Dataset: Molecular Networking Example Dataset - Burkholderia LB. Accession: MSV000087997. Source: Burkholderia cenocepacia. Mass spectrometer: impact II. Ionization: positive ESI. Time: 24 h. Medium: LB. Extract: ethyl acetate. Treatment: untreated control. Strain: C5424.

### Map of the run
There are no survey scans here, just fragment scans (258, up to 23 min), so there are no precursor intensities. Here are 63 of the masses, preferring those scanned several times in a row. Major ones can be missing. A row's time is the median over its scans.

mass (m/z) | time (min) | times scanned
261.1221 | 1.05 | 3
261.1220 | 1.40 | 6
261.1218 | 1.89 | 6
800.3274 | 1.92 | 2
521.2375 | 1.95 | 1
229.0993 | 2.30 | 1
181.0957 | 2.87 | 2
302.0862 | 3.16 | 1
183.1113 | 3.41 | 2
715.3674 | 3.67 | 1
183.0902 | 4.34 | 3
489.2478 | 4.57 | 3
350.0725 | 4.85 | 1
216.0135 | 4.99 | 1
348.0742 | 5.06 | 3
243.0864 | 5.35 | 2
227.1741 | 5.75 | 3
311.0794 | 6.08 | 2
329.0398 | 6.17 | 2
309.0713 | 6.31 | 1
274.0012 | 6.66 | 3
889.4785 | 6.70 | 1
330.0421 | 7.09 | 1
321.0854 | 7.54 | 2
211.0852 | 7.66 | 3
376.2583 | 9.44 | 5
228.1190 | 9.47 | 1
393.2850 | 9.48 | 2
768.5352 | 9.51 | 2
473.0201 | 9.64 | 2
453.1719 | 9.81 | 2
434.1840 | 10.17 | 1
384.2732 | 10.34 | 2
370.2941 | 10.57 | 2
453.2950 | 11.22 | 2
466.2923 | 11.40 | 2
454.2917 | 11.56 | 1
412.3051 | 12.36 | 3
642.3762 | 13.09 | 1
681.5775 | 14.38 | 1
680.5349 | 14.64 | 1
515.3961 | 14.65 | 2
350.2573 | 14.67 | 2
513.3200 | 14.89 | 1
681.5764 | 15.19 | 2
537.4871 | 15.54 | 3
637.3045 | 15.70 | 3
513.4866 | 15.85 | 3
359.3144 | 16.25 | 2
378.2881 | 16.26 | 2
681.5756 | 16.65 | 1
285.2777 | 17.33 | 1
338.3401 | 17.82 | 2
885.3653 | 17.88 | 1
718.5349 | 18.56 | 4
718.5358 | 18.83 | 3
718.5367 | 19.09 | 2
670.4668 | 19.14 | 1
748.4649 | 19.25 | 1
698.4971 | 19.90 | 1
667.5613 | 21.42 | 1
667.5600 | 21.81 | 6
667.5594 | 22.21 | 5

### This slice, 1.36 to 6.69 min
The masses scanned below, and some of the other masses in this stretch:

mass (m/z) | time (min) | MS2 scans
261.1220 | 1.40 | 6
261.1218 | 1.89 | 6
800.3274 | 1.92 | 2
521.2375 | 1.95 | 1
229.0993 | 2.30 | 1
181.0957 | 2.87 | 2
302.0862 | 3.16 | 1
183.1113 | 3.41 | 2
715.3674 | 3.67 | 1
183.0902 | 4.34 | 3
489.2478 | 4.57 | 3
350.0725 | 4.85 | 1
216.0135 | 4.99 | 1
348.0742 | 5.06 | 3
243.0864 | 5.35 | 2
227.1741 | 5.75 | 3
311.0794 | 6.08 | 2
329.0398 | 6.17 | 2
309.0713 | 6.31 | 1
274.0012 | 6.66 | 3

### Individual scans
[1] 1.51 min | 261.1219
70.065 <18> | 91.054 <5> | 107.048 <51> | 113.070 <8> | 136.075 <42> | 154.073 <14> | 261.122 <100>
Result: Tentative: cyclo(tyrosyl-prolyl) (C14H16N2O3, [M+H]+), O=C1C(Cc2ccc(O)cc2)N=C(O)C2CCCN12, or a close isomer.

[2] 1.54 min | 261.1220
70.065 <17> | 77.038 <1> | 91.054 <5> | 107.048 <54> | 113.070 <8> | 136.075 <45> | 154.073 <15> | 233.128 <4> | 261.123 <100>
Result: Marker ions: 136.075 tyrosine immonium, 107.048 hydroxybenzyl, 70.065 pyrrolinium (proline/pyrrolidine immonium). Level 3: C14H16N2O3 | [M+H]+ | cyclo(tyrosyl-prolyl) or isomer | O=C1C(Cc2ccc(O)cc2)N=C(O)C2CCCN12

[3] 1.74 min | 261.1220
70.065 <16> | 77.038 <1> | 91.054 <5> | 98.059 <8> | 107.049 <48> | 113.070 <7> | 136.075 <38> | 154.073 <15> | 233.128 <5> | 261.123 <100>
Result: C14H16N2O3, seen as [M+H]+. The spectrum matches cyclo(tyrosyl-prolyl), O=C1C(Cc2ccc(O)cc2)N=C(O)C2CCCN12 (MSI level 2).

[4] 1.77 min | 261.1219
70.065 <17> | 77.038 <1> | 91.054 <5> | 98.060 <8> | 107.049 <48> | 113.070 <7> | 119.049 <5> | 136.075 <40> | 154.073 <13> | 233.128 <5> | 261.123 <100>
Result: Peaks explained: 136.075 C8H10NO+, 107.049 C7H7O+, 70.065 C4H8N+. Putatively cyclo(tyrosyl-prolyl) (C14H16N2O3, [M+H]+): O=C1C(Cc2ccc(O)cc2)N=C(O)C2CCCN12

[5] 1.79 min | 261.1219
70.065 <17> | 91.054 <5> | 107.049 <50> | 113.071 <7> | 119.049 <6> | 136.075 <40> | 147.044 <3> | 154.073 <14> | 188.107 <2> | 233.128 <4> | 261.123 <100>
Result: [M+H]+ of cyclo(tyrosyl-prolyl) (C14H16N2O3); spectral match. O=C1C(Cc2ccc(O)cc2)N=C(O)C2CCCN12

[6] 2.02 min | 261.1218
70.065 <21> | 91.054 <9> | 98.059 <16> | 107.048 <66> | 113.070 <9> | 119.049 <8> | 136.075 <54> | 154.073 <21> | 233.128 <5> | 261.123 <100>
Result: C14H16N2O3, seen as [M+H]+. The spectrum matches cyclo(tyrosyl-prolyl), O=C1C(Cc2ccc(O)cc2)N=C(O)C2CCCN12 (MSI level 2).

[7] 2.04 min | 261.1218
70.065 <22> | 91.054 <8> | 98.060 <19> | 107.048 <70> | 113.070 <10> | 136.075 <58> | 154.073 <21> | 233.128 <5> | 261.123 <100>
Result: Diagnostic: 136.075 tyrosine immonium, 107.048 hydroxybenzyl, 70.065 pyrrolinium (proline/pyrrolidine immonium). Neutral formula C14H16N2O3 ([M+H]+); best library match cyclo(tyrosyl-prolyl), SMILES O=C1C(Cc2ccc(O)cc2)N=C(O)C2CCCN12.

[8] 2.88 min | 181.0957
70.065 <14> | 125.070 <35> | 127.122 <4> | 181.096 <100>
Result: The ion is C9H13N2O2+. Confidence 0.99.

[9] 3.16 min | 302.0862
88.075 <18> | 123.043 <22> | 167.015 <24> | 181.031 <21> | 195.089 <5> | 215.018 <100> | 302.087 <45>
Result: Ion C13H20NO3S2+, likely [M+H]+ of C13H19NO3S2; structure open. Confidence 0.71.

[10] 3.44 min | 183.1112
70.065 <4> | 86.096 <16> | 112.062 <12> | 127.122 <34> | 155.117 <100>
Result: Peaks explained: 155.117 C8H15N2O+, 127.122 C7H15N2+, 86.096 C5H12N+, 70.065 C4H8N+. The ion is C9H15N2O2+. Confidence 0.99.
Possible structures for C9H14N2O2 [M+H]+ (probability): Cyclo(dehydroala-Leu), C=C1NC(=O)C(CC(C)C)NC1=O 0.10; none of these 0.90

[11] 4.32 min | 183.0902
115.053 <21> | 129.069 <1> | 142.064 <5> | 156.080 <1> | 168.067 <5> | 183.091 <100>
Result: Best structure, with high confidence: Harman, Cc1nccc2c1[nH]c1ccccc12 (C12H10N2, [M+H]+). Confidence 0.92.
Possible structures for C12H10N2 [M+H]+ (probability): Harman, Cc1nccc2c1[nH]c1ccccc12 0.92; none of these 0.08

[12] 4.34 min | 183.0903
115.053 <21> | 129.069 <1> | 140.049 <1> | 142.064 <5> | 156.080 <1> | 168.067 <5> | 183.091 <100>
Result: Best structure, with high confidence: Harman, Cc1nccc2c1[nH]c1ccccc12 (C12H10N2, [M+H]+). Confidence 0.93. Likely class: Harmala alkaloids.
Possible structures for C12H10N2 [M+H]+ (probability): Harman, Cc1nccc2c1[nH]c1ccccc12 0.93; none of these 0.07

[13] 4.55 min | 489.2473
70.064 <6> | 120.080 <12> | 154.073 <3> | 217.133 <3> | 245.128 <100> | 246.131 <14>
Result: The ion is C28H33N4O4+. Confidence 1.00.

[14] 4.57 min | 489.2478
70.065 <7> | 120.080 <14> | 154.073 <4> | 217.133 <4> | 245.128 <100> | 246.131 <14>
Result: Assigned ions: 245.128 C14H17N2O2+, 120.080 C8H10N+, 70.065 C4H8N+. The ion is C28H33N4O4+. Confidence 1.00.

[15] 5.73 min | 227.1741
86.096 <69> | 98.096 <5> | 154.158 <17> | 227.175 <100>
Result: Ion C12H23N2O2+, likely [M+H]+ of C12H22N2O2; structure open. Confidence 0.99.
Possible structures for C12H22N2O2 [M+H]+ (probability): Cyclo(L-leucyl-leucyl), CC(C)CC1NC(=O)C(CC(C)C)NC1=O 0.39; Cyclo-(Leu-Ile), CCC(C)C1N=C(O)C(CC(C)C)N=C1O 0.06; none of these 0.55

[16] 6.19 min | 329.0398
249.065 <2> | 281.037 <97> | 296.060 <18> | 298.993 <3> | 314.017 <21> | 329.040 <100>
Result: Precursor loses CH4S to 281.037. Best ion formula, uncertain: C16H13N2O2S2+. Confidence 0.53.

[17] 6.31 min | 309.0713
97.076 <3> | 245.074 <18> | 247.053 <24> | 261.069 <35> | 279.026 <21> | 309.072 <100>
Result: Precursor loses CH4S to 261.069. Fragments with one fitting formula: 97.076 C5H9N2+. Formula candidates: C13H13N2O7+ 0.46; C14H17N2O2S2+ 0.29.

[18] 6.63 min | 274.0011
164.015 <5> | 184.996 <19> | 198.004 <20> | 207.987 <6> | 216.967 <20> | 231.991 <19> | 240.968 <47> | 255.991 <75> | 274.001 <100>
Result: C10H11NO2S3, [M+H]+: 7-hydroxy-5,8-bis(methylsulanyl)-4H-1,4-benzothiazin-3-one or an isomer (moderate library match). CSc1cc(O)c(SC)c2c1NC(=O)CS2

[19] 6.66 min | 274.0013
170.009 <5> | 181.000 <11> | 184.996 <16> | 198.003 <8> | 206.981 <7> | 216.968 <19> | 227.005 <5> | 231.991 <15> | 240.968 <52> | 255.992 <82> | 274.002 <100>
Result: The precursor loses H2O (water) to 255.992. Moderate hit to 7-hydroxy-5,8-bis(methylsulanyl)-4H-1,4-benzothiazin-3-one, CSc1cc(O)c(SC)c2c1NC(=O)CS2; C10H11NO2S3 as [M+H]+. The formula is firmer than the structure.

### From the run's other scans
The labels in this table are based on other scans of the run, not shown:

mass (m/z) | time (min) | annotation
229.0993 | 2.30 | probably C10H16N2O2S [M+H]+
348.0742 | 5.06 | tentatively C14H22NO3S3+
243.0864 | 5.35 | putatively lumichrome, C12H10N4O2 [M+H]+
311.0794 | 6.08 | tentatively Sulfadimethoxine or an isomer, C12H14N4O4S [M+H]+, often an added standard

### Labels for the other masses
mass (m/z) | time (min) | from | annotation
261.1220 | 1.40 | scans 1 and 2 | tentatively cyclo(tyrosyl-prolyl) or an isomer, C14H16N2O3 [M+H]+
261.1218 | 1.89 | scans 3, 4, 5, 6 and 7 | putatively cyclo(tyrosyl-prolyl), C14H16N2O3 [M+H]+
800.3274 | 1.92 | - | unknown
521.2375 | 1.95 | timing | probably [2M+H]+ of the molecule that gives 261.1218 (putatively cyclo(tyrosyl-prolyl))
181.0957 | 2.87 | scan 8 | C9H13N2O2+
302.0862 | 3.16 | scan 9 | probably C13H19NO3S2 [M+H]+
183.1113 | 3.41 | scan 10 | C9H15N2O2+
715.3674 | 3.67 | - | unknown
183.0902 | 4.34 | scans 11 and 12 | Harman, C12H10N2 [M+H]+
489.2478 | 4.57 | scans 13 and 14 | C28H33N4O4+
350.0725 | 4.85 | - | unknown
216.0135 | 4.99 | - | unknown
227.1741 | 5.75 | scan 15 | probably C12H22N2O2 [M+H]+
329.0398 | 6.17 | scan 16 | tentatively C16H13N2O2S2+
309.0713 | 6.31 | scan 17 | unknown
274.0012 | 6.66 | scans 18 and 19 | tentatively 7-hydroxy-5,8-bis(methylsulanyl)-4H-1,4-benzothiazin-3-one or an isomer, C10H11NO2S3 [M+H]+

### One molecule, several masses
- At 1.89 min, 2 masses probably come from one molecule, putatively cyclo(tyrosyl-prolyl) (C14H16N2O3): 261.1218 [M+H]+ and 521.2375 [2M+H]+.